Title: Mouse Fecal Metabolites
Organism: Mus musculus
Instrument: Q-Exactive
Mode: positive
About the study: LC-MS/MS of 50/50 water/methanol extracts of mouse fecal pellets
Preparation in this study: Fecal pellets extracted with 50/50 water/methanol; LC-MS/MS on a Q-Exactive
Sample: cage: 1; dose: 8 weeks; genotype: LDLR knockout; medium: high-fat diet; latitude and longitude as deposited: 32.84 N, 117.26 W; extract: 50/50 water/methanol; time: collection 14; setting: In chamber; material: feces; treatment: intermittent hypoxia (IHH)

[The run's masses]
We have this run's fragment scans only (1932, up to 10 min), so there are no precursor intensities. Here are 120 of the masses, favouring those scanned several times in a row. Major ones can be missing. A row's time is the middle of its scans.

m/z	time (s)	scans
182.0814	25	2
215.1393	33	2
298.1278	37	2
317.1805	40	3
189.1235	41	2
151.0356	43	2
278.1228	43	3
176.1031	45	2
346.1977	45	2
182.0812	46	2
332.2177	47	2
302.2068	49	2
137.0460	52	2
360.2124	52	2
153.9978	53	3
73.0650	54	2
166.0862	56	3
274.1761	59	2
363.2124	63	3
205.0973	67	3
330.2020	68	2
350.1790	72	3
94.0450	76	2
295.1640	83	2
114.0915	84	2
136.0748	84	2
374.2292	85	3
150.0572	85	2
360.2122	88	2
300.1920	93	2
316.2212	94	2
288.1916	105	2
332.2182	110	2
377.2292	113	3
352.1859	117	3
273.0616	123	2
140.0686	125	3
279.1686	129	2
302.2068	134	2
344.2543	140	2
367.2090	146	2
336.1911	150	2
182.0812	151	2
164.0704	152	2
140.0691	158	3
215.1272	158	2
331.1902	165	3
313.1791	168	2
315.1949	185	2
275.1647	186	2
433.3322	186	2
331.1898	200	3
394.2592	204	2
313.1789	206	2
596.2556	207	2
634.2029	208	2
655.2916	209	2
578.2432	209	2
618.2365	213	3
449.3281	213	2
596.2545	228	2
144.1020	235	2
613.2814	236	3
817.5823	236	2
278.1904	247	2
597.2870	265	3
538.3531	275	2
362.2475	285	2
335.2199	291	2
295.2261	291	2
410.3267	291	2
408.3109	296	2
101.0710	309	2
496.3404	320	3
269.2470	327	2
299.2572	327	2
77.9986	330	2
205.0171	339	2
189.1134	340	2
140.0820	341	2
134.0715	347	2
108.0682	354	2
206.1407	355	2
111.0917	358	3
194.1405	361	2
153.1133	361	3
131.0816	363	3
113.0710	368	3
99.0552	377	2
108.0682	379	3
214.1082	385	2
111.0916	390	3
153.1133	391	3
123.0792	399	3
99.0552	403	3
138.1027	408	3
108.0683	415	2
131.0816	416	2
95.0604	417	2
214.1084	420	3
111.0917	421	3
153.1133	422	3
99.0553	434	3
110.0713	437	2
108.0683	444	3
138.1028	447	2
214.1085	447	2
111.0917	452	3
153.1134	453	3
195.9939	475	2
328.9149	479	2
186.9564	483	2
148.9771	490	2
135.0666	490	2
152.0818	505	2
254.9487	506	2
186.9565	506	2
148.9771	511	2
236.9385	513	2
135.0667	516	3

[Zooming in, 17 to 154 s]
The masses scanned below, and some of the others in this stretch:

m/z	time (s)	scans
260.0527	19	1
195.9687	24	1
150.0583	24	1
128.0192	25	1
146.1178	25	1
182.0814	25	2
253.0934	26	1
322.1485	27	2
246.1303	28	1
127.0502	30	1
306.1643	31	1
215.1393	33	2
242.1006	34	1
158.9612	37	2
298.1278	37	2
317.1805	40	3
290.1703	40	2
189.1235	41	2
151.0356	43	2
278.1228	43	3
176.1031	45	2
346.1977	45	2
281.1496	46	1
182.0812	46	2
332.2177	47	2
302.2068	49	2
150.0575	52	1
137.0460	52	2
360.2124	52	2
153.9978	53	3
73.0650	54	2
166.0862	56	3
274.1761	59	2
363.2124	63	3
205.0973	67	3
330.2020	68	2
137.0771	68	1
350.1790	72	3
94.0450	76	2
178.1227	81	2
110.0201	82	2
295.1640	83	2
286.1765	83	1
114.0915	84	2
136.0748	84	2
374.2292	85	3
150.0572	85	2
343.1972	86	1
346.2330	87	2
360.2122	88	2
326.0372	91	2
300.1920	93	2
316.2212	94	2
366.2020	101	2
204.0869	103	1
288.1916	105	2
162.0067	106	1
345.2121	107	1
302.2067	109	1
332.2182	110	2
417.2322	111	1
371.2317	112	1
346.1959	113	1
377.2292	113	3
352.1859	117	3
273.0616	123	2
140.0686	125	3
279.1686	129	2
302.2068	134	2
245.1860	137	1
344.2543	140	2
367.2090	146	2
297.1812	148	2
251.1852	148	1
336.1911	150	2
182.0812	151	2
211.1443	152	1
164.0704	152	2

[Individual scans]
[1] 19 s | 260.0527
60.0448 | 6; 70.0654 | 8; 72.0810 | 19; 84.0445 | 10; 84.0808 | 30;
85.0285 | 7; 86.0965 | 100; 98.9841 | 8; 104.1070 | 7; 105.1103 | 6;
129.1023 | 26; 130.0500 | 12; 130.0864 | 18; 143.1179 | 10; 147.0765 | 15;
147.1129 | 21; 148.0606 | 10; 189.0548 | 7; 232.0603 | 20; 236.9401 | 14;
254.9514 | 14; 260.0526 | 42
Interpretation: C8H15KNO6+; most likely C8H15NO6 as [M+K]+. No structure assigned. This ion alone may not settle the call. Estimated probability 0.92.
Assigned peaks:
  m/z 260.0526 precursor
  m/z 148.0606 C5H10NO4+
  m/z 130.0864 C6H12NO2+
  m/z 130.0500 C5H8NO3+
  m/z 104.1070 C5H14NO+
  m/z 98.9841 C2H4KO2+
  m/z 86.0965 C5H12N+
  m/z 85.0285 C4H5O2+
  m/z 84.0808 C5H10N+
  m/z 84.0445 C4H6NO+
  m/z 72.0810 C4H10N+
  m/z 70.0654 C4H8N+
  m/z 60.0448 C2H6NO+

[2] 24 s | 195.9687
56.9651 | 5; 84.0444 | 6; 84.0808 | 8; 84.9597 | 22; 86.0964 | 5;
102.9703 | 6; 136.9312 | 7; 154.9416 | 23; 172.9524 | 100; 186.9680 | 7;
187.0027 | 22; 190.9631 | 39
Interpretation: Reads as inorganic or metal-containing ion. Estimated probability 0.80.

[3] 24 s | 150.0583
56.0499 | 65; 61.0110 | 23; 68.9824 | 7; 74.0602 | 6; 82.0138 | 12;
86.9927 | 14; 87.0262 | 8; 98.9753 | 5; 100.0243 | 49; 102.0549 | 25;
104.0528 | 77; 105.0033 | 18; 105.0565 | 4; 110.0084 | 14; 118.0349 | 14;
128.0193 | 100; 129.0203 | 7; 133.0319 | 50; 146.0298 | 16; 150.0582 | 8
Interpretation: C5H11NO2S, seen as [M+H]+; assigned to Methionine, CSCCC(N)C(=O)O. Estimated probability 0.91. Likely class: Carboxylic acids and derivatives.
Ranked candidates for C5H11NO2S [M+H]+:
  0.91 Methionine, CSCCC(N)C(=O)O
  0.09 none of these
Assigned peaks:
  m/z 150.0582 precursor
  m/z 133.0319 C5H9O2S+ loss of NH3
  m/z 104.0528 C4H10NS+ loss of CH2O2
  m/z 102.0549 C4H8NO2+ loss of CH4S
  m/z 87.0262 C4H7S+ loss of CH5NO2
  m/z 74.0602 C3H8NO+ loss of C2H4OS
  m/z 61.0110 C2H5S+ loss of C3H7NO2
  m/z 56.0499 C3H6N+ loss of C2H6O2S

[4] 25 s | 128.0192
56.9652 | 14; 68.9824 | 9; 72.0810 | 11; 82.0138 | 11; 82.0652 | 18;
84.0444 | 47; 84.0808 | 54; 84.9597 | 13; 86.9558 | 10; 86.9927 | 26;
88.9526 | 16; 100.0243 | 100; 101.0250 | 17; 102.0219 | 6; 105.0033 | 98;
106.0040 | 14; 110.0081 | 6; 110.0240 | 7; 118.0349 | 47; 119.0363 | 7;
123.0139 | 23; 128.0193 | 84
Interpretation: Likely magnesium adduct ion: MgC3H6NO3+. Estimated probability 0.86.

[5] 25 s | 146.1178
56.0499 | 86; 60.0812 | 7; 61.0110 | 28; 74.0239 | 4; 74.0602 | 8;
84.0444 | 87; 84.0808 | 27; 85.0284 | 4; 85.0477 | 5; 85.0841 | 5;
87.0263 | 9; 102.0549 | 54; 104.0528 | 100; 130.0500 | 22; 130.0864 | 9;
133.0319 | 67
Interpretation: Ion formula C7H16NO2+; adduct and structure open. Estimated probability 0.99.
Assigned peaks:
  m/z 130.0864 C6H12NO2+ loss of CH4
  m/z 102.0549 C4H8NO2+ loss of C3H8
  m/z 84.0808 C5H10N+ loss of C2H6O2
  m/z 84.0444 C4H6NO+
  m/z 74.0602 C3H8NO+ loss of C4H8O
  m/z 74.0239 C2H4NO2+ loss of C5H12
  m/z 60.0812 C3H10N+ loss of C4H6O2
  m/z 56.0499 C3H6N+ loss of C4H10O2

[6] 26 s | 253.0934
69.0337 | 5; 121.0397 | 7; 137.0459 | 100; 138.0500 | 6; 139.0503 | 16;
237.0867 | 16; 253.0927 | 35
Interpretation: Tentatively Deoxyinosine, O=c1[nH]cnc2c1ncn2C1CC(O)C(CO)O1 or a related isomer (C10H12N4O4, [M+H]+). Estimated probability 0.50.
Ranked candidates for C10H12N4O4 [M+H]+:
  0.17 Deoxyinosine, O=c1[nH]cnc2c1ncn2C1CC(O)C(CO)O1
  0.03 O=c1[nH]cnc2c1ncn2C1COC(CO)C1O
  0.80 none of these
Assigned peaks:
  m/z 253.0927 precursor
  m/z 137.0459 C5H5N4O+
  m/z 121.0397 C6H5N2O+
  m/z 69.0337 C4H5O+

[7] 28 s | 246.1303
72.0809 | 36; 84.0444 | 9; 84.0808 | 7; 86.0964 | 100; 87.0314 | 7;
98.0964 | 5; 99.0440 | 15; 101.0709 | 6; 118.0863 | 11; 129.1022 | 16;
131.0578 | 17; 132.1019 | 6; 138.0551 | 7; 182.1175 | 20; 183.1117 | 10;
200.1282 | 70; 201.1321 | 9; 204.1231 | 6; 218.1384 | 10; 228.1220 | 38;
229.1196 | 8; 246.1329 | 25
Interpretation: Small ions: 118.0863 C5H12NO2+, 86.0964 C5H12N+, 84.0808 C5H10N+, 72.0809 C4H10N+. Commonly read as 86.0964 (leucine or isoleucine immonium), though other structures fit. No confident formula. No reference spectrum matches.

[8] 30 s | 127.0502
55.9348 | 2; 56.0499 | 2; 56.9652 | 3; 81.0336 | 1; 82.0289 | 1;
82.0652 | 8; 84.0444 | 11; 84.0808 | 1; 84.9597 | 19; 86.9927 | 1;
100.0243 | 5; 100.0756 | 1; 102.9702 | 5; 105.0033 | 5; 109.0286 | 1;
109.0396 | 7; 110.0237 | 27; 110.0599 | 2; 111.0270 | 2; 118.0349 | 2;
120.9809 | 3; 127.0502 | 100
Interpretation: Tentatively Thymine, Cc1cnc(O)nc1O or a related isomer (C5H6N2O2, [M+H]+). Estimated probability 0.64. Likely class: Diazines.
Ranked candidates for C5H6N2O2 [M+H]+:
  0.33 Thymine, Cc1cnc(O)nc1O
  0.67 none of these
Assigned peaks:
  m/z 127.0502 precursor
  m/z 110.0237 C5H4NO2+ loss of NH3
  m/z 109.0396 C5H5N2O+ loss of H2O
  m/z 84.0444 C4H6NO+ loss of HNCO
  m/z 82.0289 C4H4NO+ loss of CH3NO
  m/z 56.0499 C3H6N+ loss of C2HNO2

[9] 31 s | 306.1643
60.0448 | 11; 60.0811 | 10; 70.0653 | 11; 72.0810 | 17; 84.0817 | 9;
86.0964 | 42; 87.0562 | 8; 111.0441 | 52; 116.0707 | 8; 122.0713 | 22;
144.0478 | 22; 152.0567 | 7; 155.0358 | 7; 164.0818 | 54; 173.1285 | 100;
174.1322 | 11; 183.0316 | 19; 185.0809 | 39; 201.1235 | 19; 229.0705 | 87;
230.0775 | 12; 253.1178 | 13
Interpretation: C12H24N3O6+; most likely C12H23N3O6 as [M+H]+. No structure assigned. A better scan would help confirm this. Estimated probability 0.72.
Assigned peaks:
  m/z 253.1178 C12H17N2O4+ loss of 2 H2O + NH3
  m/z 230.0775 C10H14O6+•
  m/z 201.1235 C9H17N2O3+
  m/z 185.0809 C9H13O4+
  m/z 173.1285 C8H17N2O2+
  m/z 164.0818 C8H10N3O+
  m/z 122.0713 C6H8N3+
  m/z 116.0707 C5H10NO2+
  m/z 111.0441 C6H7O2+
  m/z 87.0562 C3H7N2O+
  m/z 86.0964 C5H12N+
  m/z 84.0817 C5H10N+
  m/z 72.0810 C4H10N+
  m/z 70.0653 C4H8N+
  m/z 60.0811 C3H10N+
  m/z 60.0448 C2H6NO+

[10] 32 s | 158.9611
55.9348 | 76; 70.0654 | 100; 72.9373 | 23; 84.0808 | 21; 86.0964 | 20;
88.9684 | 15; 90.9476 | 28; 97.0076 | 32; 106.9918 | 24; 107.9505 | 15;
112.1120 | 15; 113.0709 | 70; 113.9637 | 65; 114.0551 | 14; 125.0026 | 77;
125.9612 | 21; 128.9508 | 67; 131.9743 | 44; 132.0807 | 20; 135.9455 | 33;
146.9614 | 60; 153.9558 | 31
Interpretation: Likely iron adduct ion: FeC3H5NO3+. A better scan would help confirm this. Estimated probability 0.95.

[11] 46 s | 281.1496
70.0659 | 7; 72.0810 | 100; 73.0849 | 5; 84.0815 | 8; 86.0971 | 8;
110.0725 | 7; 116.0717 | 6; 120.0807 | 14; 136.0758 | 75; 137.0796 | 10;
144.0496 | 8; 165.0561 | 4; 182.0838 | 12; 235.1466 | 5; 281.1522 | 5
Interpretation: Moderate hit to Val-Tyr, c1cc(O)ccc1CC(NC(=O)C(N)C(C)C)C(=O)O; C14H20N2O4 as [M+H]+. The formula is firmer than the structure. Ambiguous: Tyrosyl-Valine (CC(C)C(NC(=O)C(N)Cc1ccc(O)cc1)C(=O)O) fits too. (Organic acids and derivatives > Carboxylic acids and derivatives).
Assigned peaks:
  m/z 281.1522 precursor
  m/z 182.0838 C12H10N2+•
  m/z 136.0758 C8H10NO+
  m/z 72.0810 C4H10N+

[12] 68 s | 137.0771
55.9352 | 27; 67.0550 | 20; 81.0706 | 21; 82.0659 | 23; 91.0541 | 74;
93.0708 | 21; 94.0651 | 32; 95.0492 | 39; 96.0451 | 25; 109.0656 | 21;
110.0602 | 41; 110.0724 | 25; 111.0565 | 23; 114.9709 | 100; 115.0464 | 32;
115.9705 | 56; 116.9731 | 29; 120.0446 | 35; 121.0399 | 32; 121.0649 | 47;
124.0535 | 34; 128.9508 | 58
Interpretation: No confident formula. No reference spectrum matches.

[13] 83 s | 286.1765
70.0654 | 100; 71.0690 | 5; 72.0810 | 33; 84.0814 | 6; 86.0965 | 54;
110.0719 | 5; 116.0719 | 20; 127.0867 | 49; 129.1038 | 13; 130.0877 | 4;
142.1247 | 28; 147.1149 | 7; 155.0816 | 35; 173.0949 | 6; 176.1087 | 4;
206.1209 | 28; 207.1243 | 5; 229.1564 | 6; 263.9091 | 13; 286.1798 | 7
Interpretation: C13H24N3O4+; most likely C13H23N3O4 as [M+H]+. No structure assigned. Estimated probability 0.95.
Ranked candidates for C13H23N3O4 [M+H]+:
  0.15 Gly-Pro-Ile, CCC(C)C(NC(=O)C1CCCN1C(=O)CN)C(=O)O
  0.10 Gly-Pro-Leu, CC(C)CC(NC(=O)C1CCCN1C(=O)CN)C(=O)O
  0.75 none of these
Assigned peaks:
  m/z 155.0816 C7H11N2O2+
  m/z 127.0867 C6H11N2O+
  m/z 110.0719 C5H8N3+
  m/z 86.0965 C5H12N+
  m/z 84.0814 C5H10N+
  m/z 72.0810 C4H10N+
  m/z 70.0654 C4H8N+

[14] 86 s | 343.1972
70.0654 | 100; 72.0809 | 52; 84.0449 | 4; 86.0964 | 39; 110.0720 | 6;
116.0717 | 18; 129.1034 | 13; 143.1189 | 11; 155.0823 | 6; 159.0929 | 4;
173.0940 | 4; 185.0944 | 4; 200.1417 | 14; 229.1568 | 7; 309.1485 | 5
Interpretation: C15H27N4O5+; most likely C15H26N4O5 as [M+H]+. No structure assigned. Estimated probability 0.95.
Assigned peaks:
  m/z 155.0823 C7H11N2O2+
  m/z 143.1189 C7H15N2O+
  m/z 116.0717 C5H10NO2+
  m/z 110.0720 C5H8N3+
  m/z 86.0964 C5H12N+
  m/z 84.0449 C4H6NO+
  m/z 72.0809 C4H10N+
  m/z 70.0654 C4H8N+

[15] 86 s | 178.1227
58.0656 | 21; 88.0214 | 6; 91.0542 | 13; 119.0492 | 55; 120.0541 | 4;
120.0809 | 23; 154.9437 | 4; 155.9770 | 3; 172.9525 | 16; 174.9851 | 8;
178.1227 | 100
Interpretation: Ion formula C11H16NO+; adduct and structure open. Estimated probability 0.99. Likely class: Benzene and substituted derivatives.
Ranked candidates for C11H16NO [M]+:
  0.28 (2-formylphenyl)methyl-trimethylazanium, C[N+](C)(C)Cc1ccccc1C=O
  0.22 (3-formylphenyl)methyl-trimethylazanium, C[N+](C)(C)Cc1cccc(C=O)c1
  0.10 trimethyl(phenacyl)azanium, C[N+](C)(C)CC(=O)c1ccccc1
  0.40 none of these
Assigned peaks:
  m/z 178.1227 precursor
  m/z 120.0809 C8H10N+ loss of C3H6O
  m/z 119.0492 C8H7O+ loss of C3H9N
  m/z 91.0542 C7H7+ loss of C4H9NO
  m/z 58.0656 C3H8N+

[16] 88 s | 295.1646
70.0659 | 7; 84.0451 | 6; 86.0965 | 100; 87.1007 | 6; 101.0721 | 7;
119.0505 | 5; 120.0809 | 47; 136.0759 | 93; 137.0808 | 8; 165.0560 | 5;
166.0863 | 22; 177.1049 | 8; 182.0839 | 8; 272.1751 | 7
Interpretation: C15H22N2O4, [M+H]+: H-Tyr-Leu-OH or an isomer (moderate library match). c1(O)ccc(CC(N)C(=O)NC(CC(C)C)C(=O)O)cc1. Belongs to Organic acids and derivatives > Carboxylic acids and derivatives.
Assigned peaks:
  m/z 166.0863 C9H12NO2+
  m/z 136.0759 C8H10NO+
  m/z 120.0809 C8H10N+
  m/z 86.0965 C5H12N+
  m/z 84.0451 C4H6NO+
  m/z 70.0659 C4H8N+

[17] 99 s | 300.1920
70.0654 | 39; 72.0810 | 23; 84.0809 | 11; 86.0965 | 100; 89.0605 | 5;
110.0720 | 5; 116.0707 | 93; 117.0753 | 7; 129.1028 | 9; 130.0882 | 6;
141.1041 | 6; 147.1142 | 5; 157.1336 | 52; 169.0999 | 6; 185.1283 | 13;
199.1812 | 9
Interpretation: C14H26N3O4+; most likely C14H25N3O4 as [M+H]+. No structure assigned. Estimated probability 0.98. Likely class: Carboxylic acids and derivatives.
Ranked candidates for C14H25N3O4 [M+H]+:
  0.50 Ala-Ile-Pro, CCC(C)C(NC(=O)C(C)N)C(=O)N1CCCC1C(=O)O
  0.04 Ala-Leu-Pro, CC(C)CC(NC(=O)C(C)N)C(=O)N1CCCC1C(=O)O
  0.03 Leu-Ala-Pro, CC(C)CC(N)C(=O)NC(C)C(=O)N1CCCC1C(=O)O
  0.43 none of these
Assigned peaks:
  m/z 199.1812 C11H23N2O+
  m/z 185.1283 C9H17N2O2+
  m/z 157.1336 C8H17N2O+
  m/z 129.1028 C6H13N2O+
  m/z 116.0707 C5H10NO2+
  m/z 110.0720 C5H8N3+
  m/z 86.0965 C5H12N+
  m/z 84.0809 C5H10N+
  m/z 72.0810 C4H10N+
  m/z 70.0654 C4H8N+

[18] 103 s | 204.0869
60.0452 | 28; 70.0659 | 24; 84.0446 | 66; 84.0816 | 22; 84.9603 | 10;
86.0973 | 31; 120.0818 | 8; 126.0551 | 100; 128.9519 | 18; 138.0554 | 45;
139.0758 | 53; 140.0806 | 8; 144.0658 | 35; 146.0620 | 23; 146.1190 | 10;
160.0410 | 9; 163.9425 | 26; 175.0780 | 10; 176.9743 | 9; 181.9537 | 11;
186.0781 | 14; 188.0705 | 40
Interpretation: Ion formula C8H14NO5+; adduct and structure open. Estimated probability 1.00.
Ranked candidates:
  0.11 N-acetylglucosamine, CC(=O)NC1C(O)OC(CO)C(O)C1O as [M+H-H2O]+
  0.06 CC1=NC2C(O1)OC(CO)C(O)C2O as [M+H]+
  0.83 none of these
Assigned peaks:
  m/z 144.0658 C6H10NO3+ loss of C2H4O2
  m/z 138.0554 C7H8NO2+
  m/z 126.0551 C6H8NO2+ loss of C2H6O3
  m/z 86.0973 C5H12N+
  m/z 84.0816 C5H10N+
  m/z 84.0446 C4H6NO+
  m/z 70.0659 C4H8N+
  m/z 60.0452 C2H6NO+

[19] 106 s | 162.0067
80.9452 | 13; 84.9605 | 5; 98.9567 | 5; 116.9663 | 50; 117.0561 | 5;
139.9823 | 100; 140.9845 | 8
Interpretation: Reads as inorganic or metal-containing ion. Estimated probability 0.80.

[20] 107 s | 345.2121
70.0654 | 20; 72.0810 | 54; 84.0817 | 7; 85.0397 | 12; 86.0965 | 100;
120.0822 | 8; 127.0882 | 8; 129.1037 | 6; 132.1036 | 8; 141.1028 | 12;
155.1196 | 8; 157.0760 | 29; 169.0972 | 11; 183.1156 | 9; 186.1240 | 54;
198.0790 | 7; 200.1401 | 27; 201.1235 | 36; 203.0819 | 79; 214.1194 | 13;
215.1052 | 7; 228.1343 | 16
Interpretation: C15H29N4O5+; most likely C15H28N4O5 as [M+H]+. No structure assigned. Estimated probability 0.99. Likely class: Polypeptides.
Ranked candidates for C15H28N4O5 [M+H]+:
  0.11 Leu-Asn-Val, CC(C)CC(N)C(=O)NC(CC(N)=O)C(=O)NC(C(=O)O)C(C)C
  0.10 Ile-Asn-Val, CCC(C)C(N)C(=O)NC(CC(N)=O)C(=O)NC(C(=O)O)C(C)C
  0.79 none of these
Assigned peaks:
  m/z 228.1343 C10H18N3O3+
  m/z 214.1194 C9H16N3O3+
  m/z 201.1235 C9H17N2O3+
  m/z 200.1401 C9H18N3O2+
  m/z 186.1240 C8H16N3O2+
  m/z 169.0972 C8H13N2O2+
  m/z 157.0760 C10H9N2+
  m/z 141.1028 C7H13N2O+
  m/z 86.0965 C5H12N+
  m/z 85.0397 C3H5N2O+
  m/z 84.0817 C5H10N+
  m/z 72.0810 C4H10N+
  m/z 70.0654 C4H8N+

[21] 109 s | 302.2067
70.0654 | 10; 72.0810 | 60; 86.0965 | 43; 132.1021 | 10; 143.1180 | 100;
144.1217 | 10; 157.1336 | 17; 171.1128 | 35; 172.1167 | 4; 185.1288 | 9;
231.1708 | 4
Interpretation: C14H28N3O4+; most likely C14H27N3O4 as [M+H]+. No structure assigned. Estimated probability 1.00.
Ranked candidates for C14H27N3O4 [M+H]+:
  0.18 Ala-Val-Ile, CCC(C)C(NC(=O)C(NC(=O)C(C)N)C(C)C)C(=O)O
  0.12 Ala-Val-Leu, CC(C)CC(NC(=O)C(NC(=O)C(C)N)C(C)C)C(=O)O
  0.70 none of these
Assigned peaks:
  m/z 231.1708 C11H23N2O3+ loss of C3H5NO
  m/z 185.1288 C9H17N2O2+
  m/z 171.1128 C8H15N2O2+
  m/z 157.1336 C8H17N2O+
  m/z 143.1180 C7H15N2O+
  m/z 132.1021 C6H14NO2+
  m/z 86.0965 C5H12N+
  m/z 72.0810 C4H10N+
  m/z 70.0654 C4H8N+

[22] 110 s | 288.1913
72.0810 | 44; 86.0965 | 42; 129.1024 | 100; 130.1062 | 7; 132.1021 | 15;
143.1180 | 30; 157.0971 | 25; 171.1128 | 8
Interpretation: C13H26N3O4+; most likely C13H25N3O4 as [M+H]+. No structure assigned. Estimated probability 0.98. Likely class: Carboxylic acids and derivatives.
Ranked candidates for C13H25N3O4 [M+H]+:
  0.32 Gly-Val-Leu, CC(C)CC(NC(=O)C(NC(=O)CN)C(C)C)C(=O)O
  0.07 Gly-Val-Ile, CCC(C)C(NC(=O)C(NC(=O)CN)C(C)C)C(=O)O
  0.61 none of these
Assigned peaks:
  m/z 171.1128 C8H15N2O2+
  m/z 157.0971 C7H13N2O2+
  m/z 143.1180 C7H15N2O+
  m/z 132.1021 C6H14NO2+
  m/z 129.1024 C6H13N2O+
  m/z 86.0965 C5H12N+
  m/z 72.0810 C4H10N+

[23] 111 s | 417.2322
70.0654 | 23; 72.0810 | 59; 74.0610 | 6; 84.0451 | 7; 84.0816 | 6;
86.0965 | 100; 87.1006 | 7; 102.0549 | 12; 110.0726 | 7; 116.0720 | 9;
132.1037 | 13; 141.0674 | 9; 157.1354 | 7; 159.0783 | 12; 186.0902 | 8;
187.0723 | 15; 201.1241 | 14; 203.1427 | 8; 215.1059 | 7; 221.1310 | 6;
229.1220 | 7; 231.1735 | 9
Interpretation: C18H33N4O7+; most likely C18H32N4O7 as [M+H]+. No structure assigned. Estimated probability 0.98.
Assigned peaks:
  m/z 229.1220 C15H17O2+
  m/z 215.1059 C14H15O2+
  m/z 203.1427 C14H19O+
  m/z 201.1241 C9H17N2O3+
  m/z 187.0723 C7H11N2O4+
  m/z 159.0783 C9H9N3+•
  m/z 102.0549 C4H8NO2+
  m/z 86.0965 C5H12N+
  m/z 84.0816 C5H10N+
  m/z 84.0451 C4H6NO+
  m/z 74.0610 C3H8NO+
  m/z 72.0810 C4H10N+
  m/z 70.0654 C4H8N+

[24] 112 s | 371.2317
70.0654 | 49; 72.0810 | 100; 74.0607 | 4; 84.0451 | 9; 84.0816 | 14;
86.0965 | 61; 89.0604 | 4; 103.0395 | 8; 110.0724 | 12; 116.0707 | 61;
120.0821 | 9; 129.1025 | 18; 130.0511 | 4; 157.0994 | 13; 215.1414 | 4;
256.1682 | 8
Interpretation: C17H31N4O5+; most likely C17H30N4O5 as [M+H]+. No structure assigned. Estimated probability 0.96. Likely class: Polypeptides.
Ranked candidates for C17H30N4O5 [M+H]+:
  0.16 CC(C)C(N)C(=O)NCC(=O)NC(C(=O)N1CCCC1C(=O)O)C(C)C (in silico)
  0.04 CC(C)C(NC(=O)CN)C(=O)NC(C(=O)N1CCCC1C(=O)O)C(C)C (in silico)
  0.80 none of these
Assigned peaks:
  m/z 129.1025 C6H13N2O+
  m/z 116.0707 C5H10NO2+
  m/z 103.0395 C4H7O3+
  m/z 86.0965 C5H12N+
  m/z 84.0816 C5H10N+
  m/z 84.0451 C4H6NO+
  m/z 74.0607 C3H8NO+
  m/z 72.0810 C4H10N+
  m/z 70.0654 C4H8N+

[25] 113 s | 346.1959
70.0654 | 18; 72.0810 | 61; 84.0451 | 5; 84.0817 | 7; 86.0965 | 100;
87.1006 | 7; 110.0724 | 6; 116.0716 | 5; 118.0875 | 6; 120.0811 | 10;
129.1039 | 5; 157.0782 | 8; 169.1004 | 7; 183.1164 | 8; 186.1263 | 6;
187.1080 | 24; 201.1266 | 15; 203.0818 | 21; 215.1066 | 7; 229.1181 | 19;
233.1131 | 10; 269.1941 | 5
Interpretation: C15H28N3O6+; most likely C15H27N3O6 as [M+H]+. No structure assigned. Estimated probability 0.95. Likely class: Polypeptides.
Ranked candidates for C15H27N3O6 [M+H]+:
  0.48 Ile-Asp-Val, CCC(C)C(N)C(=O)NC(CC(=O)O)C(=O)NC(C(=O)O)C(C)C
  0.17 Leu-Asp-Val, CC(C)CC(N)C(=O)NC(CC(=O)O)C(=O)NC(C(=O)O)C(C)C
  0.35 none of these
Assigned peaks:
  m/z 233.1131 C9H17N2O5+
  m/z 229.1181 C10H17N2O4+
  m/z 215.1066 C14H15O2+
  m/z 201.1266 C14H17O+
  m/z 187.1080 C8H15N2O3+
  m/z 183.1164 C14H15+
  m/z 169.1004 C13H13+
  m/z 120.0811 C8H10N+
  m/z 116.0716 C5H10NO2+
  m/z 86.0965 C5H12N+
  m/z 84.0817 C5H10N+
  m/z 84.0451 C4H6NO+
  m/z 72.0810 C4H10N+
  m/z 70.0654 C4H8N+

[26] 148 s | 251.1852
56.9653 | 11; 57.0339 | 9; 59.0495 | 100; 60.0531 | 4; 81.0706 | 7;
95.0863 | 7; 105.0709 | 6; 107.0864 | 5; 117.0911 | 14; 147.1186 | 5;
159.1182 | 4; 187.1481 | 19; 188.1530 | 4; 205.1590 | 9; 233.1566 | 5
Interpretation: C12H27O5+; most likely C12H26O5 as [M+H]+. No structure assigned. Estimated probability 0.92. Likely class: Organooxygen compounds.
Ranked candidates for C12H26O5 [M+H]+:
  0.43 Tetrapropylene glycol, CC(O)COC(C)COC(C)COC(C)CO
  0.07 CC(O)COC(C)COCC(C)OCC(C)O
  0.50 none of these
Assigned peaks:
  m/z 117.0911 C6H13O2+
  m/z 107.0864 C8H11+
  m/z 105.0709 C8H9+
  m/z 95.0863 C7H11+
  m/z 81.0706 C6H9+
  m/z 59.0495 C3H7O+
  m/z 57.0339 C3H5O+

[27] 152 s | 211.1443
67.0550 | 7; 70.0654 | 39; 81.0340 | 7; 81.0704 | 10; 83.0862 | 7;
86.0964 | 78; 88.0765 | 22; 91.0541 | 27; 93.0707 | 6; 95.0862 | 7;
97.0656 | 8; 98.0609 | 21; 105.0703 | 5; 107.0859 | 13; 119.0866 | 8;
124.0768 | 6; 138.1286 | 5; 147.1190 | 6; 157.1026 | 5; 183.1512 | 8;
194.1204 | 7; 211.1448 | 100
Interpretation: C11H19N2O2+; most likely C11H18N2O2 as [M+H]+. No structure assigned. Estimated probability 0.99.
Ranked candidates for C11H18N2O2 [M+H]+:
  0.48 Cyclo(proline-leucine), CC(C)CC1NC(=O)C2CCCN2C1=O
  0.52 none of these
Assigned peaks:
  m/z 211.1448 precursor
  m/z 138.1286 C9H16N+ loss of C2H3NO2
  m/z 124.0768 C7H10NO+ loss of C4H9NO
  m/z 107.0859 C8H11+
  m/z 105.0703 C8H9+
  m/z 98.0609 C5H8NO+
  m/z 97.0656 C6H9O+
  m/z 95.0862 C7H11+
  m/z 93.0707 C7H9+
  m/z 91.0541 C7H7+
  m/z 88.0765 C4H10NO+
  m/z 86.0964 C5H12N+
  m/z 83.0862 C6H11+
  m/z 81.0704 C6H9+
  m/z 81.0340 C5H5O+
  m/z 70.0654 C4H8N+
  m/z 67.0550 C5H7+

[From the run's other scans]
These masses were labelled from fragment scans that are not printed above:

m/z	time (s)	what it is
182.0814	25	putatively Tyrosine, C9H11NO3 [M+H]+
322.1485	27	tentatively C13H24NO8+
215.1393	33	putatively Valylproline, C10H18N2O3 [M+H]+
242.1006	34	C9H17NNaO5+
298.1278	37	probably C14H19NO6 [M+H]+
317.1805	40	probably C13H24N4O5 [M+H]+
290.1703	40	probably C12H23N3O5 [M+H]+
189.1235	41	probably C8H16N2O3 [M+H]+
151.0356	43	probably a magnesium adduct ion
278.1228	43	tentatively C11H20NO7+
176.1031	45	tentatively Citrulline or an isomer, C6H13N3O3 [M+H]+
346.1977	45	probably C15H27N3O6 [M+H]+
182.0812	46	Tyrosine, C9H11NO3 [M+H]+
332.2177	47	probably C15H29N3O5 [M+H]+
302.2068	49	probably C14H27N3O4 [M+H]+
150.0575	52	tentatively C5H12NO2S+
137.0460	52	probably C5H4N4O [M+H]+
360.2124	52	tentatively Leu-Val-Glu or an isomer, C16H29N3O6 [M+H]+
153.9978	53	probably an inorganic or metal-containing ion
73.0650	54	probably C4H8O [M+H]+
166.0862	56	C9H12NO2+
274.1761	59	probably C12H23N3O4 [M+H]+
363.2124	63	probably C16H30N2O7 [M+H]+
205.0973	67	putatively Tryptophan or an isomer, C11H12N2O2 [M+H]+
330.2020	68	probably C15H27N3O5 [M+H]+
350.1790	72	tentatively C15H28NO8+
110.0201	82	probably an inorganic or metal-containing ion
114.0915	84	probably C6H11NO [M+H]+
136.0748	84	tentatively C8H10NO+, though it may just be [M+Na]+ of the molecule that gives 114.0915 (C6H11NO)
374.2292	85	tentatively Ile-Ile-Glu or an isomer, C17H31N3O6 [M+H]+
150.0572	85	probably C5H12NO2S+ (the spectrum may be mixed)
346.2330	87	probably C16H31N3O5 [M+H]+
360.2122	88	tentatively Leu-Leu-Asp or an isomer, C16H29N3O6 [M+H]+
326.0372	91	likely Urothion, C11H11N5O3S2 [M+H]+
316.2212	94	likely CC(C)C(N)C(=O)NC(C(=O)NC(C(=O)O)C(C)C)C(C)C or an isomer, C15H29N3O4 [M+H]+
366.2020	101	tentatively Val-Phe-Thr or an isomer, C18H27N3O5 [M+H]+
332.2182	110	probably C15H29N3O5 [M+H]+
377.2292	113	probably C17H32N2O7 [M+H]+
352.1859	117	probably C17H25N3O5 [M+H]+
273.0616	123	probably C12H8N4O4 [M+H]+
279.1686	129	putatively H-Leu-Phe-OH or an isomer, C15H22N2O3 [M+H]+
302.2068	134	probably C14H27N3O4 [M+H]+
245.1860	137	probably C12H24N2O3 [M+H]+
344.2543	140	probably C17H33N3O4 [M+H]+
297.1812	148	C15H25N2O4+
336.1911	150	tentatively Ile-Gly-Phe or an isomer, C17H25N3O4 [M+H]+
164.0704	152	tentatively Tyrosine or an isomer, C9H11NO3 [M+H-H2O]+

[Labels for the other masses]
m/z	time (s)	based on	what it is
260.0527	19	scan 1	probably C8H15NO6 [M+K]+
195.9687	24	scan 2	probably an inorganic or metal-containing ion
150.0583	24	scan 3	Methionine, C5H11NO2S [M+H]+
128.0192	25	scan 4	probably a magnesium adduct ion
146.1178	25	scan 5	C7H16NO2+
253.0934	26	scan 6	tentatively Deoxyinosine or an isomer, C10H12N4O4 [M+H]+
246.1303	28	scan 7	not assigned
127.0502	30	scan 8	tentatively Thymine or an isomer, C5H6N2O2 [M+H]+
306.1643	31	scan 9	probably C12H23N3O6 [M+H]+
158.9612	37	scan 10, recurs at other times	probably an iron adduct ion (perhaps background, or a peak's tail)
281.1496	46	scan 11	tentatively Val-Tyr or an isomer, C14H20N2O4 [M+H]+
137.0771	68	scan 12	not assigned
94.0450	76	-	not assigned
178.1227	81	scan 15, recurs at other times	C11H16NO+ (perhaps background, or a peak's tail)
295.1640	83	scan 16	tentatively H-Tyr-Leu-OH or an isomer, C15H22N2O4 [M+H]+
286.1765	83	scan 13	probably C13H23N3O4 [M+H]+
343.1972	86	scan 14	probably C15H26N4O5 [M+H]+
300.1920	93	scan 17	probably C14H25N3O4 [M+H]+
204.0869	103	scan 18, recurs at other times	C8H14NO5+ (perhaps background, or a peak's tail)
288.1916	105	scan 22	probably C13H25N3O4 [M+H]+
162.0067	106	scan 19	probably an inorganic or metal-containing ion
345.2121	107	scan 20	probably C15H28N4O5 [M+H]+
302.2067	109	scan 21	probably C14H27N3O4 [M+H]+
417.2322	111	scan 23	probably C18H32N4O7 [M+H]+
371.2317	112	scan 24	probably C17H30N4O5 [M+H]+
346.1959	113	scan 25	probably C15H27N3O6 [M+H]+
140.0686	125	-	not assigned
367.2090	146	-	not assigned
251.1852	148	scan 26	probably C12H26O5 [M+H]+
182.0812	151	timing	probably [M+H]+ of the molecule that gives 164.0704 (tentatively Tyrosine or an isomer)
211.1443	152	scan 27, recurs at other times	probably C11H18N2O2 [M+H]+ (perhaps background, or a peak's tail)

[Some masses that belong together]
- At 152 s, 2 masses probably come from one molecule, tentatively Tyrosine or an isomer (C9H11NO3): 164.0704 [M+H-H2O]+ and 182.0812 [M+H]+.